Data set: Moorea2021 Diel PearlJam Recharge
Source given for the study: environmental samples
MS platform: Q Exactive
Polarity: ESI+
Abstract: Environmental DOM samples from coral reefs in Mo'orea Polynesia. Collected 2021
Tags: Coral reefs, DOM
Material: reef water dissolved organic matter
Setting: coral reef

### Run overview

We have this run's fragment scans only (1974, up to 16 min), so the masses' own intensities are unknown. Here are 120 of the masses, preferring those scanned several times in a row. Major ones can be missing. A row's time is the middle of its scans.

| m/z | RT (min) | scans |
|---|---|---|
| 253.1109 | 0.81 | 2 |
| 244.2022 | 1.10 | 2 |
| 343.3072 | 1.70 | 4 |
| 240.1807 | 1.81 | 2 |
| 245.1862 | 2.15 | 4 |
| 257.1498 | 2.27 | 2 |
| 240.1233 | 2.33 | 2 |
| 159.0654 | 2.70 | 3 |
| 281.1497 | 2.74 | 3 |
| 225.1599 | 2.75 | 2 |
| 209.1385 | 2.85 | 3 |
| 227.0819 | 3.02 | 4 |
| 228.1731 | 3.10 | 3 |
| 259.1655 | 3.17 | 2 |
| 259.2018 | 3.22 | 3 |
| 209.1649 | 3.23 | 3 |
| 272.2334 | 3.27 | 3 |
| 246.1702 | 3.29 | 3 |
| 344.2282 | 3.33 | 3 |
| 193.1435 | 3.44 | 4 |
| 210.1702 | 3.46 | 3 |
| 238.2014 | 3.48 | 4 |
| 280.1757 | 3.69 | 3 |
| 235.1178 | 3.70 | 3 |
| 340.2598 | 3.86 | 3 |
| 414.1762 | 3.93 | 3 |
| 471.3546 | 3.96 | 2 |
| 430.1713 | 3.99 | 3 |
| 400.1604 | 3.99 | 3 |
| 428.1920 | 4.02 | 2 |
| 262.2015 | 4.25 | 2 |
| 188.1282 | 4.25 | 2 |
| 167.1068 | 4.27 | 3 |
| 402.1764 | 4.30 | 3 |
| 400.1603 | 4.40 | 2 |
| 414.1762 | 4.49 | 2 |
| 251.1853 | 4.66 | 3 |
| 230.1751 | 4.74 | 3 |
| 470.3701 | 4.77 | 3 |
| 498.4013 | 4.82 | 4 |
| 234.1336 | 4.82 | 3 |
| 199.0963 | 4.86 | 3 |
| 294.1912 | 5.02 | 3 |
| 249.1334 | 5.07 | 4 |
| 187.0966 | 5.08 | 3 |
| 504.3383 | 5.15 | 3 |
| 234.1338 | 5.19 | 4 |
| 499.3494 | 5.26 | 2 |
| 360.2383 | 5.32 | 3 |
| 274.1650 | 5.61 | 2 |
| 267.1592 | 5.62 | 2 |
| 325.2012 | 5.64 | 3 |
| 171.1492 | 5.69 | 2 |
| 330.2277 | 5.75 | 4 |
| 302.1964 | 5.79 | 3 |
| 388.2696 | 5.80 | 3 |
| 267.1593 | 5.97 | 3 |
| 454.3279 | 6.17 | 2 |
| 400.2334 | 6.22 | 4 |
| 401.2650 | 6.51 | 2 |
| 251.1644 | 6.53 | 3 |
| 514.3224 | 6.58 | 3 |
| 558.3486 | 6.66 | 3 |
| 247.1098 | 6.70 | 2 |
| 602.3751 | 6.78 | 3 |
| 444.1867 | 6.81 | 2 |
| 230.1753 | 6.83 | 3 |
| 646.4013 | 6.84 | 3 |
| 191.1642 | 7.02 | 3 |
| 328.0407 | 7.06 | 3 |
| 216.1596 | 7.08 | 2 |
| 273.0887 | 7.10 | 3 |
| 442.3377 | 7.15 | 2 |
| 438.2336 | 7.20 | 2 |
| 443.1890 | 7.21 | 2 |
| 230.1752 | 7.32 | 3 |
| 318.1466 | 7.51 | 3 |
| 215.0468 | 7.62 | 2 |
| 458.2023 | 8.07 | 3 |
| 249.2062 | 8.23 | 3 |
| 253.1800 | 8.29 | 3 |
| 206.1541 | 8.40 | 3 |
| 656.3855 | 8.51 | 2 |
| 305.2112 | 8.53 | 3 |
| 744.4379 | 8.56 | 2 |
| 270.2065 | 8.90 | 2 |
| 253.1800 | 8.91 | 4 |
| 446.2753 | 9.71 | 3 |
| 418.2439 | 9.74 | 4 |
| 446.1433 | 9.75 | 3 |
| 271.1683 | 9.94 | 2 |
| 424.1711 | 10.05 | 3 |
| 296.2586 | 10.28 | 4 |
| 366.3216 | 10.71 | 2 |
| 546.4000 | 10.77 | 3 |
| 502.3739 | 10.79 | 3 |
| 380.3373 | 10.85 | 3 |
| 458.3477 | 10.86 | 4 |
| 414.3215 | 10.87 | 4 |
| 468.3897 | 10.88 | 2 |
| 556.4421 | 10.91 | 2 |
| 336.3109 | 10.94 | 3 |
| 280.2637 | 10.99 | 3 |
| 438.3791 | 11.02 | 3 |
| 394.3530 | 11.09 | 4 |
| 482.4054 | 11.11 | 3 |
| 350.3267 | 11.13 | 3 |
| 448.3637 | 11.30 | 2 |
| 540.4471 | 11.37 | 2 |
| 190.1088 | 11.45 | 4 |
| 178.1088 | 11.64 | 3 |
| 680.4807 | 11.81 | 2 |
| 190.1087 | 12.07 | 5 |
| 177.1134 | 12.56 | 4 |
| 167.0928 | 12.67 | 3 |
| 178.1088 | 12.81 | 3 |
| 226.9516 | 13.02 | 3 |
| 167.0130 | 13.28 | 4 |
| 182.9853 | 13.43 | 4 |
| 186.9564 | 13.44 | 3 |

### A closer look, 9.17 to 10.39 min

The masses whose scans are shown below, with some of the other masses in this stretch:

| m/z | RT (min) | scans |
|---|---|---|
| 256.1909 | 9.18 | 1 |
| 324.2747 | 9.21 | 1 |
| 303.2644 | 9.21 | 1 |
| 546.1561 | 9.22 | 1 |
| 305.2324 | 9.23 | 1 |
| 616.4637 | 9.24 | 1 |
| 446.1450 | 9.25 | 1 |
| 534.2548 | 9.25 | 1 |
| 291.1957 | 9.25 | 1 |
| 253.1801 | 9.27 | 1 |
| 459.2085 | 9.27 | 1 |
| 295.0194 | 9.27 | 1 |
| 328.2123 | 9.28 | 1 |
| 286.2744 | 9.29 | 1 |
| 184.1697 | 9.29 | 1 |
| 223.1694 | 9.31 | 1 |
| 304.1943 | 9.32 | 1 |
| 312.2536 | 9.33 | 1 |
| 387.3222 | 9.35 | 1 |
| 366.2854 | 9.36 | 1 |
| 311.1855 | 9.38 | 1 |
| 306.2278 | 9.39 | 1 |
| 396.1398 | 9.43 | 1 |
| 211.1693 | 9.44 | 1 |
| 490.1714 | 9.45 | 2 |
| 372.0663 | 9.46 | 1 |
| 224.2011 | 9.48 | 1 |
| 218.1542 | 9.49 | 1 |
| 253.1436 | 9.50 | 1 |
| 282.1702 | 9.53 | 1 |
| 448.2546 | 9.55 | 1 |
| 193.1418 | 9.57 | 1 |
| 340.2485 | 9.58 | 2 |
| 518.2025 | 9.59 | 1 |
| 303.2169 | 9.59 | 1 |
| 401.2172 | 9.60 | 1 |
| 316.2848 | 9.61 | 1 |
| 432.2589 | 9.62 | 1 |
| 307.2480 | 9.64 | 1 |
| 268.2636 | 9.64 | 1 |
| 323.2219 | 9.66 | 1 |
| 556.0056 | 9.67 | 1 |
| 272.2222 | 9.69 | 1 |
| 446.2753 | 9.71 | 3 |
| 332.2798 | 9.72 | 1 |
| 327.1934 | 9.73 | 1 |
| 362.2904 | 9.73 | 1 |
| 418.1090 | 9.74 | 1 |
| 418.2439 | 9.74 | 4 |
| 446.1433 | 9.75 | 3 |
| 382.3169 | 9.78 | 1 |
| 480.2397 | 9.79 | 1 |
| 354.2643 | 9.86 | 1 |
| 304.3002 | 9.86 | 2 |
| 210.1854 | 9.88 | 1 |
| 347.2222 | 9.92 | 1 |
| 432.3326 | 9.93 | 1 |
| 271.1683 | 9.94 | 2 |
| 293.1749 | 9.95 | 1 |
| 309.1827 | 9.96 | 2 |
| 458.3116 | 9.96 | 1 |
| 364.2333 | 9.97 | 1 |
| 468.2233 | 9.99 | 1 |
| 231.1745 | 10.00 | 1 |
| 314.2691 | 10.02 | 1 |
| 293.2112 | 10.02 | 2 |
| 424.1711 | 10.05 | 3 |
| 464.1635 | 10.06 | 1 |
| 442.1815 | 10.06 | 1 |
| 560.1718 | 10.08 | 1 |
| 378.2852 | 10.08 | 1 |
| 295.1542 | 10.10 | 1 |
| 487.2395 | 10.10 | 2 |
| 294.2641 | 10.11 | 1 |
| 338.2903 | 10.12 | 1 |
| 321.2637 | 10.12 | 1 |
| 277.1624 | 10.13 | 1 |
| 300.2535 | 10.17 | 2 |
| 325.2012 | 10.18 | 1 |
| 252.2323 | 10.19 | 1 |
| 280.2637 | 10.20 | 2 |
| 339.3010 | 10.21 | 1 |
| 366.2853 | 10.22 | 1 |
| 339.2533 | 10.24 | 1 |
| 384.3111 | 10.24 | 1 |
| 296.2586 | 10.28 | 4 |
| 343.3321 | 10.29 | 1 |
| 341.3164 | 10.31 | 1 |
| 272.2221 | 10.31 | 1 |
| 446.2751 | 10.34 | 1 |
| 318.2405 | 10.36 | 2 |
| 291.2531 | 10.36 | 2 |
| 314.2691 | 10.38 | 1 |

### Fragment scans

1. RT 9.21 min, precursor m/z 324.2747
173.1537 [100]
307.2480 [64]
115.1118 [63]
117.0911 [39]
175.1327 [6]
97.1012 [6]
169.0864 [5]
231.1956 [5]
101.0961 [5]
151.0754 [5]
Likely formula C16H34O5 ([M+NH4]+, ion C16H38NO5+). Class: Organooxygen compounds.
Annotated peaks: 97.1012 = C7H13+; 101.0961 = C6H13O+; 115.1118 = C7H15O+; 117.0911 = C6H13O2+; 173.1537 = C10H21O2+; 175.1327 = C9H19O3+; 231.1956 = C13H27O3+; 307.2480 = C16H35O5+ (NH3 lost)
Chance of each structure for C16H34O5 [M+NH4]+: CCCCOCC(C)OCC(C)OCC(C)OCC(C)O: 45%; 3-[3-[3-(3-butoxypropoxy)propoxy]propoxy]propan-1-ol, CCCCOCCCOCCCOCCCOCCCO: 16%; 2-[2-[2-(2-butoxypropoxy)propoxy]propoxy]propan-1-ol, CCCCOC(C)COC(C)COC(C)COC(C)CO: 4%; something else: 35%

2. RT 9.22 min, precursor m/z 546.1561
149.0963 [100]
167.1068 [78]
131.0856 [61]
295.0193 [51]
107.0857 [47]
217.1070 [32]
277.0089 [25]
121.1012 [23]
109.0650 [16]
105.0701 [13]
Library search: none. Ranked ion formulas (unconfirmed): C17H34NNaO15P+ 0.15; C21H28N3O14+ 0.09. Small ions: 149.0963 C10H13O+, 131.0856 C10H11+, 121.1012 C9H13+, 109.0650 C7H9O+, 107.0857 C8H11+, 105.0701 C8H9+.

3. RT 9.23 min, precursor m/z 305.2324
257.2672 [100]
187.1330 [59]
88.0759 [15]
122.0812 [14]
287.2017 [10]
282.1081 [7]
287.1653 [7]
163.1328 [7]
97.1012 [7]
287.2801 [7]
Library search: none. No formula scored well. Small ions: 163.1328 C8H19O3+, 97.1012 C7H13+, 88.0759 C4H10NO+.

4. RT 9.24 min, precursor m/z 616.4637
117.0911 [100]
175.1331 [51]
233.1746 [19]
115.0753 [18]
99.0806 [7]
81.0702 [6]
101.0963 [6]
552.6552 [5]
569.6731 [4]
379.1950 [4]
PPG (10), CC(O)COC(C)COC(C)COC(C)COC(C)COC(C)COC(C)COC(C)COC(C)COC(C)CO or a close isomer (C30H62O11, [M+NH4]+). Class: Organooxygen compounds.
Annotated peaks: 81.0702 = C6H9+; 99.0806 = C6H11O+; 101.0963 = C6H13O+; 115.0753 = C6H11O2+; 117.0911 = C6H13O2+; 175.1331 = C9H19O3+; 233.1746 = C12H25O4+
Chance of each structure for C30H62O11 [M+NH4]+: PPG (10), CC(O)COC(C)COC(C)COC(C)COC(C)COC(C)COC(C)COC(C)COC(C)COC(C)CO: 47%; CC(O)COC(C)COC(C)COC(C)COC(C)COCC(C)OCC(C)OCC(C)OCC(C)OCC(C)O: 10%; something else: 43%

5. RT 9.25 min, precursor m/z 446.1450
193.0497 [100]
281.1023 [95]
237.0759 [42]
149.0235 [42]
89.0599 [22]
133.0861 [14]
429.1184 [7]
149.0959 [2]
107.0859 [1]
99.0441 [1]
Likely formula C22H20O9 ([M+NH4]+, ion C22H24NO9+). Class: Carboxylic acids and derivatives.
Annotated peaks: 89.0599 = C4H9O2+; 133.0861 = C6H13O3+; 149.0235 = C8H5O3+; 193.0497 = C10H9O4+; 237.0759 = C12H13O5+; 281.1023 = C14H17O6+ (C8H7NO3 lost); 429.1184 = C22H21O9+ (NH3 lost)
Chance of each structure for C22H20O9 [M+NH4]+: O=C1OCCOCCOC(=O)c2ccccc2C(=O)OCCOC(=O)c2ccccc21: 46%; O=C1OCCOCCOC(=O)c2ccc(cc2)C(=O)OCCOC(=O)c2ccc1cc2: 20%; something else: 34%

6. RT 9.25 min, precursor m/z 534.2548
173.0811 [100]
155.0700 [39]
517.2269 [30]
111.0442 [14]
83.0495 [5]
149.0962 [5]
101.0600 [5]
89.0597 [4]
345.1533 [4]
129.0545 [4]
Likely formula C24H36O12 ([M+NH4]+, ion C24H40NO12+).
Annotated peaks: 83.0495 = C5H7O+; 89.0597 = C4H9O2+; 101.0600 = C5H9O2+; 111.0442 = C6H7O2+; 129.0545 = C6H9O3+; 149.0962 = C10H13O+; 155.0700 = C8H11O3+; 173.0811 = C8H13O4+; 517.2269 = C24H37O12+ (NH3 lost)
Chance of each structure for C24H36O12 [M+NH4]+: O=C1CCCCC(=O)OCCOC(=O)CCCCC(=O)OCCOC(=O)CCCCC(=O)OCCO1 (in silico): 22%; something else: 78%

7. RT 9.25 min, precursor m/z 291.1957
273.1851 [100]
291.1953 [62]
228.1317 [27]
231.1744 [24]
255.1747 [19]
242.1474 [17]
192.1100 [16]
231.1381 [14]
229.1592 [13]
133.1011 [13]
The ion is C18H27O3+.
Annotated peaks: 133.1011 = C10H13+ (C8H14O3 lost); 229.1592 = C16H21O+ (C2H6O2 lost); 231.1381 = C15H19O2+ (C3H8O lost); 231.1744 = C16H23O+ (C2H4O2 lost); 255.1747 = C18H23O+ (2 H2O lost); 273.1851 = C18H25O2+ (H2O lost); 291.1953 = C18H27O3+ (precursor)

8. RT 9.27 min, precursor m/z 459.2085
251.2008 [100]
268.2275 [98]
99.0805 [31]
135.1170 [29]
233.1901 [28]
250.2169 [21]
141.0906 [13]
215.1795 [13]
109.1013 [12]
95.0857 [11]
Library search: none. Ranked ion formulas (unconfirmed): C19H31N4O9+ 0.51. If right, neutral C19H30N4O9, [M+H]+. Under C19H31N4O9+: peaks explained: 268.2275 C16H30NO2+, 251.2008 C16H27O2+, 250.2169 C16H28NO+, 233.1901 C16H25O+, 215.1795 C16H23+, 141.0906 C8H13O2+, 135.1170 C10H15+, 109.1013 C8H13+, 99.0805 C6H11O+, 95.0857 C7H11+.

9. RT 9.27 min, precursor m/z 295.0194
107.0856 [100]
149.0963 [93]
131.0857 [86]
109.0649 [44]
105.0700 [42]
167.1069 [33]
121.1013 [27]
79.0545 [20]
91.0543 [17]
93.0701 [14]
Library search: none. No formula scored well. Small ions: 93.0701 C7H9+, 91.0543 C7H7+, 79.0545 C6H7+. Often a marker: 91.0543 (benzyl or tropylium); isomers are possible.

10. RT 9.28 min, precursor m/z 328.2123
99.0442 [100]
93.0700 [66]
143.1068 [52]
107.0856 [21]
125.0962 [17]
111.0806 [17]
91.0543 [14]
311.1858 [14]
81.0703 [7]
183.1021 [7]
The ion is C17H30NO5+.
Annotated peaks: 81.0703 = C6H9+; 91.0543 = C7H7+; 93.0700 = C7H9+; 99.0442 = C5H7O2+; 107.0856 = C8H11+; 111.0806 = C7H11O+; 125.0962 = C8H13O+; 143.1068 = C8H15O2+ (C9H15NO3 lost); 183.1021 = C10H15O3+ (C7H15NO2 lost); 311.1858 = C17H27O5+ (NH3 lost)

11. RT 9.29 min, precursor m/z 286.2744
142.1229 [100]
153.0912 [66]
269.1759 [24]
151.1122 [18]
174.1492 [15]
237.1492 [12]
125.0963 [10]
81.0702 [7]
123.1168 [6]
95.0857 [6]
The ion is C17H36NO2+.
Annotated peaks: 81.0702 = C6H9+; 95.0857 = C7H11+; 123.1168 = C9H15+; 125.0963 = C8H13O+; 142.1229 = C8H16NO+ (C9H20O lost); 151.1122 = C10H15O+; 174.1492 = C9H20NO2+ (C8H16 lost)

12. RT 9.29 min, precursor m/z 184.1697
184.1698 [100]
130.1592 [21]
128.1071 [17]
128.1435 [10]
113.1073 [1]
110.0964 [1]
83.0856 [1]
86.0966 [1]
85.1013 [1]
Likely formula C11H21NO ([M+H]+, ion C11H22NO+).
Annotated peaks: 110.0964 = C7H12N+ (C4H10O lost); 128.1071 = C7H14NO+ (C4H8 lost); 128.1435 = C8H18N+ (C3H4O lost); 130.1592 = C8H20N+ (C3H2O lost); 184.1698 = C11H22NO+ (precursor)
Chance of each structure for C11H21NO [M+H]+: N,N-dibutylprop-2-enamide, C=CC(=O)N(CCCC)CCCC: 14%; something else: 86%

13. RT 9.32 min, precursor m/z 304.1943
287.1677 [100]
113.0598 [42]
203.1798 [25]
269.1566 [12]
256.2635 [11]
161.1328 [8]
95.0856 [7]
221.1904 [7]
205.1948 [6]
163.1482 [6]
The ion is C15H30NO3S+.
Annotated peaks: 95.0856 = C7H11+; 113.0598 = C6H9O2+ (C9H21NOS lost); 161.1328 = C12H17+; 163.1482 = C12H19+; 203.1798 = C15H23+; 205.1948 = C15H25+; 221.1904 = C15H25O+; 269.1566 = C15H25O2S+ (H2O + NH3 lost); 287.1677 = C15H27O3S+ (NH3 lost)

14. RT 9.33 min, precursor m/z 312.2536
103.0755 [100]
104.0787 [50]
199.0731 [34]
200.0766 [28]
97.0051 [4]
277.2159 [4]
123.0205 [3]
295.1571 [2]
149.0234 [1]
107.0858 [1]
The ion is C18H34NO3+.

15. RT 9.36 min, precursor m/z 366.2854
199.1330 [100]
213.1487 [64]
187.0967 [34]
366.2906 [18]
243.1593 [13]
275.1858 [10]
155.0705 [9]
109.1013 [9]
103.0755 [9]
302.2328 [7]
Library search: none. Ranked ion formulas (unconfirmed): C18H40NO6+ 0.34. Small ions: 155.0705 C8H11O3+, 109.1013 C8H13+, 103.0755 C5H11O2+.

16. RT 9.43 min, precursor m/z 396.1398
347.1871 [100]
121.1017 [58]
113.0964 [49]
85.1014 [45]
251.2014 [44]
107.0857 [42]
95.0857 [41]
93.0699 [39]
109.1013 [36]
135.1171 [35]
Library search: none. No formula scored well. Small ions: 135.1171 C10H15+, 121.1017 C9H13+, 113.0964 C7H13O+, 109.1013 C8H13+, 107.0857 C8H11+, 95.0857 C7H11+, 93.0699 C7H9+, 85.1014 C6H13+.

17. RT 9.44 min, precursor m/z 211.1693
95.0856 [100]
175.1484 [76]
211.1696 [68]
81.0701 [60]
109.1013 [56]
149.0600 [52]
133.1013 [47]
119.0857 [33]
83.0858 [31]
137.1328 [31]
The ion is C13H23O2+.
Annotated peaks: 81.0701 = C6H9+ (C7H14O2 lost); 83.0858 = C6H11+ (C7H12O2 lost); 95.0856 = C7H11+ (C6H12O2 lost); 109.1013 = C8H13+ (C5H10O2 lost); 133.1013 = C10H13+; 137.1328 = C10H17+ (C3H6O2 lost); 175.1484 = C13H19+ (2 H2O lost); 211.1696 = C13H23O2+ (precursor)

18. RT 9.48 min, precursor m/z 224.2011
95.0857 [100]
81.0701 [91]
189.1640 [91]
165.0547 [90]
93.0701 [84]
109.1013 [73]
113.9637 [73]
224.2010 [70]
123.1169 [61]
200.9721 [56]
The ion is C14H26NO+. Another ion of the same compound would help confirm this.
Annotated peaks: 81.0701 = C6H9+ (C8H17NO lost); 93.0701 = C7H9+ (C7H17NO lost); 95.0857 = C7H11+ (C7H15NO lost); 109.1013 = C8H13+ (C6H13NO lost); 123.1169 = C9H15+ (C5H11NO lost); 189.1640 = C14H21+ (H2O + NH3 lost); 224.2010 = C14H26NO+ (precursor)

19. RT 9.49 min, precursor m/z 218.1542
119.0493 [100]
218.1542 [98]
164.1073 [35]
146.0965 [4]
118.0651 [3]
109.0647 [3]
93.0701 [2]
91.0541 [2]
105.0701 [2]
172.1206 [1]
Likely formula C14H19NO ([M+H]+, ion C14H20NO+). Class: Benzene and substituted derivatives.
Annotated peaks: 119.0493 = C8H7O+ (C6H13N lost); 164.1073 = C10H14NO+ (C4H6 lost); 218.1542 = C14H20NO+ (precursor)

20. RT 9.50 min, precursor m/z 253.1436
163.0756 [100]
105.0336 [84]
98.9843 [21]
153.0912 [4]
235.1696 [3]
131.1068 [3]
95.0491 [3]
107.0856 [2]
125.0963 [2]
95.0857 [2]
Likely formula C14H20O4 ([M+H]+, ion C14H21O4+). Class: Benzene and substituted derivatives.
Annotated peaks: 105.0336 = C7H5O+ (C7H16O3 lost); 153.0912 = C9H13O2+ (C5H8O2 lost); 163.0756 = C10H11O2+ (C4H10O2 lost)
Chance of each structure for C14H20O4 [M+H]+: 1-(1-methoxypropan-2-yloxy)propan-2-yl benzoate, COCC(C)OCC(C)OC(=O)c1ccccc1: 9%; 3-(3-methoxypropoxy)propyl benzoate, COCCCOCCCOC(=O)c1ccccc1: 7%; 2-(2-methoxypropoxy)propyl benzoate, COC(C)COC(C)COC(=O)c1ccccc1: 5%; something else: 79%

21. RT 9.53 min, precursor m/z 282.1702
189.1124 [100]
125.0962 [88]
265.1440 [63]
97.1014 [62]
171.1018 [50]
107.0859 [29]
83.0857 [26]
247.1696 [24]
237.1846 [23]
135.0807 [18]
Likely formula C15H20O4 ([M+NH4]+, ion C15H24NO4+).
Annotated peaks: 83.0857 = C6H11+ (C9H13NO4 lost); 97.1014 = C7H13+ (C8H11NO4 lost); 107.0859 = C8H11+ (C7H13NO4 lost); 125.0962 = C8H13O+ (C7H11NO3 lost); 135.0807 = C9H11O+ (C6H13NO3 lost); 171.1018 = C9H15O3+ (C6H9NO lost); 189.1124 = C9H17O4+ (C6H7N lost); 265.1440 = C15H21O4+ (NH3 lost)

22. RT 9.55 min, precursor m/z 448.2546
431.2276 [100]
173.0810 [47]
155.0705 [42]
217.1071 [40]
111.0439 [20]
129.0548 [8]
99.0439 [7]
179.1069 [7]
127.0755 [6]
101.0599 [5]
Likely formula C21H34O9 ([M+NH4]+, ion C21H38NO9+).
Annotated peaks: 99.0439 = C5H7O2+; 101.0599 = C5H9O2+; 111.0439 = C6H7O2+; 127.0755 = C7H11O2+; 129.0548 = C6H9O3+; 155.0705 = C8H11O3+; 173.0810 = C8H13O4+; 179.1069 = C11H15O2+; 217.1071 = C10H17O5+; 431.2276 = C21H35O9+ (NH3 lost)

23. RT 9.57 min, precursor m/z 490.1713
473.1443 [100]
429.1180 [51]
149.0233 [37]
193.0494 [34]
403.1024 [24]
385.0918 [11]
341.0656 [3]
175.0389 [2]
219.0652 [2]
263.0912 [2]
Likely formula C24H24O10 ([M+NH4]+, ion C24H28NO10+). Class: Carboxylic acids and derivatives.
Annotated peaks: 149.0233 = C8H5O3+; 193.0494 = C10H9O4+; 385.0918 = C20H17O8+ (C4H11NO2 lost); 403.1024 = C20H19O9+ (C4H9NO lost); 429.1180 = C22H21O9+ (C2H7NO lost); 473.1443 = C24H25O10+ (NH3 lost)
Chance of each structure for C24H24O10 [M+NH4]+: O=C1OCCOCCOC(=O)c2ccc(cc2)C(=O)OCCOCCOC(=O)c2ccc1cc2: 22%; O=C1OCCOCCOC(=O)c2cccc(c2)C(=O)OCCOCCOC(=O)c2cccc1c2: 13%; O=C1OCCOCCOC(=O)c2ccccc2C(=O)OCCOCCOC(=O)c2ccccc21: 5%; something else: 60%

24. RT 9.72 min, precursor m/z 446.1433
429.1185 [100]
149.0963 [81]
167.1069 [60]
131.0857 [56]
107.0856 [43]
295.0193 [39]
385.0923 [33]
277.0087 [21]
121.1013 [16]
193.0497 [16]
Best ion formula, uncertain: C22H24NO9+.
Annotated peaks: 107.0856 = C8H11+; 121.1013 = C9H13+; 131.0857 = C10H11+; 149.0963 = C10H13O+; 167.1069 = C10H15O2+; 193.0497 = C10H9O4+; 385.0923 = C20H17O8+ (C2H7NO lost); 429.1185 = C22H21O9+ (NH3 lost)
Chance of each structure for C22H20O9 [M+NH4]+: O=C1OCCOCCOC(=O)c2ccc(cc2)C(=O)OCCOC(=O)c2ccc1cc2: 21%; O=C1OCCOCCOC(=O)c2cccc(c2)C(=O)OCCOC(=O)c2cccc1c2: 8%; O=C1OCCOCCOC(=O)c2ccccc2C(=O)OCCOC(=O)c2ccccc21: 3%; something else: 68%

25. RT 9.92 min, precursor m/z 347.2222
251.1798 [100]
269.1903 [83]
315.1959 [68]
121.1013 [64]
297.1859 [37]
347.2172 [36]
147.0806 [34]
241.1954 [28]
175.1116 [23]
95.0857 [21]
Likely formula C21H30O4 ([M+H]+, ion C21H31O4+).
Annotated peaks: 95.0857 = C7H11+; 121.1013 = C9H13+; 147.0806 = C10H11O+; 175.1116 = C12H15O+ (C9H16O3 lost); 241.1954 = C18H25+ (C3H6O4 lost); 251.1798 = C19H23+; 269.1903 = C19H25O+ (C2H6O3 lost); 297.1859 = C20H25O2+; 315.1959 = C20H27O3+ (CH4O lost)

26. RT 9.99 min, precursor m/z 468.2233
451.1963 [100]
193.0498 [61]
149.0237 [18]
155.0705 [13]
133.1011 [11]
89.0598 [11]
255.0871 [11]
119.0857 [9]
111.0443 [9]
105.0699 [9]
Likely formula C23H30O9 ([M+NH4]+, ion C23H34NO9+). Class: Carboxylic acids and derivatives.
Annotated peaks: 89.0598 = C4H9O2+; 105.0699 = C8H9+; 111.0443 = C6H7O2+; 119.0857 = C9H11+; 133.1011 = C10H13+; 149.0237 = C8H5O3+; 155.0705 = C8H11O3+; 193.0498 = C10H9O4+; 255.0871 = C12H15O6+; 451.1963 = C23H31O9+ (NH3 lost)

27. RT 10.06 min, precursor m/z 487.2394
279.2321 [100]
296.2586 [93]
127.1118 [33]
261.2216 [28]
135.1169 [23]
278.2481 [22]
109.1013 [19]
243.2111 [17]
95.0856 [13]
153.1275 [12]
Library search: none. Ranked ion formulas (unconfirmed): C21H35N4O9+ 0.09. Small ions: 153.1275 C10H17O+, 135.1169 C10H15+, 127.1118 C8H15O+, 109.1013 C8H13+, 95.0856 C7H11+.

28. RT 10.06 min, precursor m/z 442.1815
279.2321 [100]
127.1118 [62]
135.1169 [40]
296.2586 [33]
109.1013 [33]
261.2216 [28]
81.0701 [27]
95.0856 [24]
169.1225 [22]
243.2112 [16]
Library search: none. Ranked ion formulas (unconfirmed): C21H33NO5PS+ 0.12; C15H34NNaO10P+ 0.11. Small ions: 169.1225 C10H17O2+, 135.1169 C10H15+, 127.1118 C8H15O+, 109.1013 C8H13+, 95.0856 C7H11+, 81.0701 C6H9+.

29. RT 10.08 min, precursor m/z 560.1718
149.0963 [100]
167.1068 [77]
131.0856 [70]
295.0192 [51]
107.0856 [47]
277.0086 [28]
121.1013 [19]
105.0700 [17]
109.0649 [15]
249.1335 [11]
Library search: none. Ranked ion formulas (unconfirmed): C18H36NNaO15P+ 0.18; C22H30N3O14+ 0.14. Small ions: 149.0963 C10H13O+, 131.0856 C10H11+, 121.1013 C9H13+, 109.0649 C7H9O+, 107.0856 C8H11+, 105.0700 C8H9+.

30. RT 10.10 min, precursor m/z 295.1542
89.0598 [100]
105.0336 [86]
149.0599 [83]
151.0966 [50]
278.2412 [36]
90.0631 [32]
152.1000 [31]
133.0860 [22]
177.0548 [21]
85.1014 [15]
[M+H]+ of C16H22O5; a weak lead is 2-(2-butoxyethoxy)ethyl 2-oxo-2-phenylacetate, CCCCOCCOCCOC(=O)C(=O)c1ccccc1 or something close to it. Class: Benzene and substituted derivatives.
Annotated peaks: 85.1014 = C6H13+; 89.0598 = C4H9O2+; 105.0336 = C7H5O+ (C9H18O4 lost); 133.0860 = C6H13O3+ (C10H10O2 lost); 149.0599 = C9H9O2+ (C7H14O3 lost); 151.0966 = C6H15O4+ (C10H8O lost); 177.0548 = C10H9O3+ (C6H14O2 lost)
Chance of each structure for C16H22O5 [M+H]+: 2-(2-butoxyethoxy)ethyl 2-oxo-2-phenylacetate, CCCCOCCOCCOC(=O)C(=O)c1ccccc1: 35%; something else: 65%

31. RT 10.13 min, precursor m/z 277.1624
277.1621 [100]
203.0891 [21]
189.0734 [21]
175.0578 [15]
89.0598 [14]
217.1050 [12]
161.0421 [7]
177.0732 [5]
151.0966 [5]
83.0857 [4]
Best ion formula, uncertain: C17H25OS+. A better scan would help confirm this.
Annotated peaks: 83.0857 = C6H11+ (C11H14OS lost); 161.0421 = C10H9S+ (C7H16O lost); 175.0578 = C11H11S+ (C6H14O lost); 177.0732 = C11H13S+ (C6H12O lost); 189.0734 = C12H13S+ (C5H12O lost); 203.0891 = C13H15S+ (C4H10O lost); 217.1050 = C14H17S+ (C3H8O lost); 277.1621 = C17H25OS+ (precursor)

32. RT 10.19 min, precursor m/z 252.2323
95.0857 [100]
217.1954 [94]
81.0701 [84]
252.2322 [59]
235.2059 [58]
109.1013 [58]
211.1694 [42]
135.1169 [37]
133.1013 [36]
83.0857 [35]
Tentatively the lipid FA 16:2 amide (C16H29NO, [M+H]+).
Annotated peaks: 81.0701 = C6H9+ (C10H21NO lost); 83.0857 = C6H11+ (C10H19NO lost); 95.0857 = C7H11+ (C9H19NO lost); 109.1013 = C8H13+ (C8H17NO lost); 133.1013 = C10H13+; 135.1169 = C10H15+ (C6H15NO lost); 217.1954 = C16H25+ (H2O + NH3 lost); 235.2059 = C16H27O+ (NH3 lost); 252.2322 = C16H30NO+ (precursor)

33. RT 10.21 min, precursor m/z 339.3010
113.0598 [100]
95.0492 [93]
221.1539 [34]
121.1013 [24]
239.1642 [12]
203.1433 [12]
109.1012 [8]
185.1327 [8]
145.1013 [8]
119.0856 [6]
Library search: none. Ranked ion formulas (unconfirmed): C20H39N2O2+ 0.41. Small ions: 121.1013 C9H13+, 119.0856 C9H11+, 113.0598 C6H9O2+, 109.1012 C8H13+, 95.0492 C6H7O+.

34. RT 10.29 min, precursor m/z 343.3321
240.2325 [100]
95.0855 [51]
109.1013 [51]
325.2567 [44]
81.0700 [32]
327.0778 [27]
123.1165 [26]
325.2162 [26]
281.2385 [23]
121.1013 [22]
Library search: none. Ranked ion formulas (unconfirmed): C20H43N2O2+ 0.40. Small ions: 123.1165 C9H15+, 121.1013 C9H13+, 109.1013 C8H13+, 95.0855 C7H11+, 81.0700 C6H9+.

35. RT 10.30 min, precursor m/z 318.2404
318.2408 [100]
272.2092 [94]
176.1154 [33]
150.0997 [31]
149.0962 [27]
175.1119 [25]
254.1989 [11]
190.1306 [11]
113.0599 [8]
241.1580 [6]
The ion is C18H33NNaO2+. Another ion of the same compound would help confirm this.

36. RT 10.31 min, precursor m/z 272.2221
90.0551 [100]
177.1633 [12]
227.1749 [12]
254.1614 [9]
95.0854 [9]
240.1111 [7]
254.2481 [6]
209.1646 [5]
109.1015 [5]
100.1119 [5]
Likely formula C15H29NO3 ([M+H]+, ion C15H30NO3+). Class: Carboxylic acids and derivatives.
Annotated peaks: 90.0551 = C3H8NO2+ (C12H22O lost); 95.0854 = C7H11+ (C8H19NO3 lost); 100.1119 = C6H14N+ (C9H16O3 lost); 109.1015 = C8H13+ (C7H17NO3 lost); 177.1633 = C13H21+
Chance of each structure for C15H29NO3 [M+H]+: 2-(dodecanoylamino)propanoic acid, CCCCCCCCCCCC(=O)NC(C)C(=O)O: 10%; N-Dodecanoyl-N-methylglycine, CCCCCCCCCCCC(=O)N(C)CC(=O)O: 6%; something else: 84%

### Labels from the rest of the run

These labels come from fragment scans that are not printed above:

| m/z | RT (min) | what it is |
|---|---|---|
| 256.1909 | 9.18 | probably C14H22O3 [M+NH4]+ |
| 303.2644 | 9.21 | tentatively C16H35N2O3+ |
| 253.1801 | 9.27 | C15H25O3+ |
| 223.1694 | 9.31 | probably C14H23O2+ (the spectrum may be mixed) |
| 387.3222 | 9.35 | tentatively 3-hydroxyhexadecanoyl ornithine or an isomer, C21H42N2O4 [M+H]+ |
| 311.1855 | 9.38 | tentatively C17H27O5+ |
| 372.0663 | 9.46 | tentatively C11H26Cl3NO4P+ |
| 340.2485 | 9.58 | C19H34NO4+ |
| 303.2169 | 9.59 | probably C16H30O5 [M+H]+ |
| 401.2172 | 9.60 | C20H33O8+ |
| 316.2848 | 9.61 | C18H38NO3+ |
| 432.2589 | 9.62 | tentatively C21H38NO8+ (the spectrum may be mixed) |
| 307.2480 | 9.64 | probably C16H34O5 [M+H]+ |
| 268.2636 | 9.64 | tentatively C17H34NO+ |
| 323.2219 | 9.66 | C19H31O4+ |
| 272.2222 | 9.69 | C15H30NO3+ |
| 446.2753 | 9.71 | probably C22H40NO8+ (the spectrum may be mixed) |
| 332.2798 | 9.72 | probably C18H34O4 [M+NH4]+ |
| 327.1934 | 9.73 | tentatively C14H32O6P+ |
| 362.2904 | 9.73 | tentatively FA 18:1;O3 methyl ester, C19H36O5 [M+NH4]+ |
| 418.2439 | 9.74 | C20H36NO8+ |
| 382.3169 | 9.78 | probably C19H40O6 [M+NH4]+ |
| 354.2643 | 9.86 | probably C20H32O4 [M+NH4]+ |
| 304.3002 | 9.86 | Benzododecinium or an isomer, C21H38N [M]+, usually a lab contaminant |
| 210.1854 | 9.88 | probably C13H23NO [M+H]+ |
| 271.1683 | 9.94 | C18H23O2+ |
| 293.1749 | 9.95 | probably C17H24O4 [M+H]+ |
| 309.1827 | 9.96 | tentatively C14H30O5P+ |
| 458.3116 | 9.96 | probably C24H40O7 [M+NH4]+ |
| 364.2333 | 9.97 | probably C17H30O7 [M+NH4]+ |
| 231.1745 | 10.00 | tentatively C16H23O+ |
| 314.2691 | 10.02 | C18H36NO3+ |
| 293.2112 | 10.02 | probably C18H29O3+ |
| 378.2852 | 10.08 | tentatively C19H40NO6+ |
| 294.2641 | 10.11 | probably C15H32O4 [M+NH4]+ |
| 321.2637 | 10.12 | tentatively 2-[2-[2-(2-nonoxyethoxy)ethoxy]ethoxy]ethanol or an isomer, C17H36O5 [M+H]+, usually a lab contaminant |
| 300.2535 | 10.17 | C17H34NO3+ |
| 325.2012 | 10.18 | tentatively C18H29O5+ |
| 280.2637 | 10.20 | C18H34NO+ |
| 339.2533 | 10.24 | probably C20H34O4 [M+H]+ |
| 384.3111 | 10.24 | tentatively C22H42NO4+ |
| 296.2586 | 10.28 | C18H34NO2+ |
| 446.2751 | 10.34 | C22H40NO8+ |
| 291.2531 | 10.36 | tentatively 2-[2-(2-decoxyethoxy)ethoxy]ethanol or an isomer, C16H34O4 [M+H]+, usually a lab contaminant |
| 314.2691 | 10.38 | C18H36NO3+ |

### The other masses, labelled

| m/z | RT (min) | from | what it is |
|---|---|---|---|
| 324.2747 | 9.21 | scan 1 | probably C16H34O5 [M+NH4]+ |
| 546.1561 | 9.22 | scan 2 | unassigned |
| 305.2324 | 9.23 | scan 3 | unassigned |
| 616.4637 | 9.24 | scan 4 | PPG (10) or an isomer, C30H62O11 [M+NH4]+, usually a lab contaminant |
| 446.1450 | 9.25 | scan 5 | probably C22H20O9 [M+NH4]+ |
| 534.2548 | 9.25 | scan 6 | probably C24H36O12 [M+NH4]+ |
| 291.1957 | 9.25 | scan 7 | C18H27O3+ |
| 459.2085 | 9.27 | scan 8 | unassigned |
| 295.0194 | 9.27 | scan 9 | unassigned |
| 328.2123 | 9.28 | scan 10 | C17H30NO5+ |
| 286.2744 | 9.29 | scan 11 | C17H36NO2+ |
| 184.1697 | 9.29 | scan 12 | probably C11H21NO [M+H]+ |
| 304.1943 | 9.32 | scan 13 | C15H30NO3S+ |
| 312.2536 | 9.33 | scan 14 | probably C18H34NO3+ |
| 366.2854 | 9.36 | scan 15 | unassigned |
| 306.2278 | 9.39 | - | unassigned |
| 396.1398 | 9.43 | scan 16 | unassigned |
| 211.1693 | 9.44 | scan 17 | C13H23O2+ |
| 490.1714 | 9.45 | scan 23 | probably C24H24O10 [M+NH4]+ |
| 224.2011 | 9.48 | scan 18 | probably C14H26NO+ |
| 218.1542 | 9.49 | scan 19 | probably C14H19NO [M+H]+ |
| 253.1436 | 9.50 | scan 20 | probably C14H20O4 [M+H]+ |
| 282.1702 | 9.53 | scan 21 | probably C15H20O4 [M+NH4]+ |
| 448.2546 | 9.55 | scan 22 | probably C21H34O9 [M+NH4]+ |
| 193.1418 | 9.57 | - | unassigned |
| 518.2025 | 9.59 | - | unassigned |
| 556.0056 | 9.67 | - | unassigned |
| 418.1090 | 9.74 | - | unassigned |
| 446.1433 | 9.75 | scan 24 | tentatively C22H24NO9+ |
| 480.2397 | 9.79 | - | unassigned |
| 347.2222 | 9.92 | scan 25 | probably C21H30O4 [M+H]+ |
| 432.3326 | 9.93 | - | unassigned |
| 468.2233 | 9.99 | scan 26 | probably C23H30O9 [M+NH4]+ |
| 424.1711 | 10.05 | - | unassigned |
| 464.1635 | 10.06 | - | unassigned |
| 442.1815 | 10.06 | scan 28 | unassigned |
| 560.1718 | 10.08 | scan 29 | unassigned |
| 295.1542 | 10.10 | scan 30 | tentatively 2-(2-butoxyethoxy)ethyl 2-oxo-2-phenylacetate or an isomer, C16H22O5 [M+H]+ |
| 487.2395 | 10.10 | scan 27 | unassigned |
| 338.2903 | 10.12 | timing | probably [M+NH4]+ of the molecule that gives 321.2637 (C17H36O5), usually a lab contaminant |
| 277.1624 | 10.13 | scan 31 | tentatively C17H25OS+ |
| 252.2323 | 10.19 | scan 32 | tentatively FA 16:2 amide, C16H29NO [M+H]+ |
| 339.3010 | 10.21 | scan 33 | unassigned |
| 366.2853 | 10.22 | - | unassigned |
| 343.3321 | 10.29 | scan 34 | unassigned |
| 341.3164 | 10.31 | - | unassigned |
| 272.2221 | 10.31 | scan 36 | probably C15H29NO3 [M+H]+ |
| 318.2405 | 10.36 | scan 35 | probably C18H33NNaO2+ |

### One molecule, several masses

- At 10.12 min, 2 masses probably come from one molecule, tentatively 2-[2-[2-(2-nonoxyethoxy)ethoxy]ethoxy]ethanol or an isomer (C17H36O5), usually a lab contaminant: 321.2637 [M+H]+ and 338.2903 [M+NH4]+.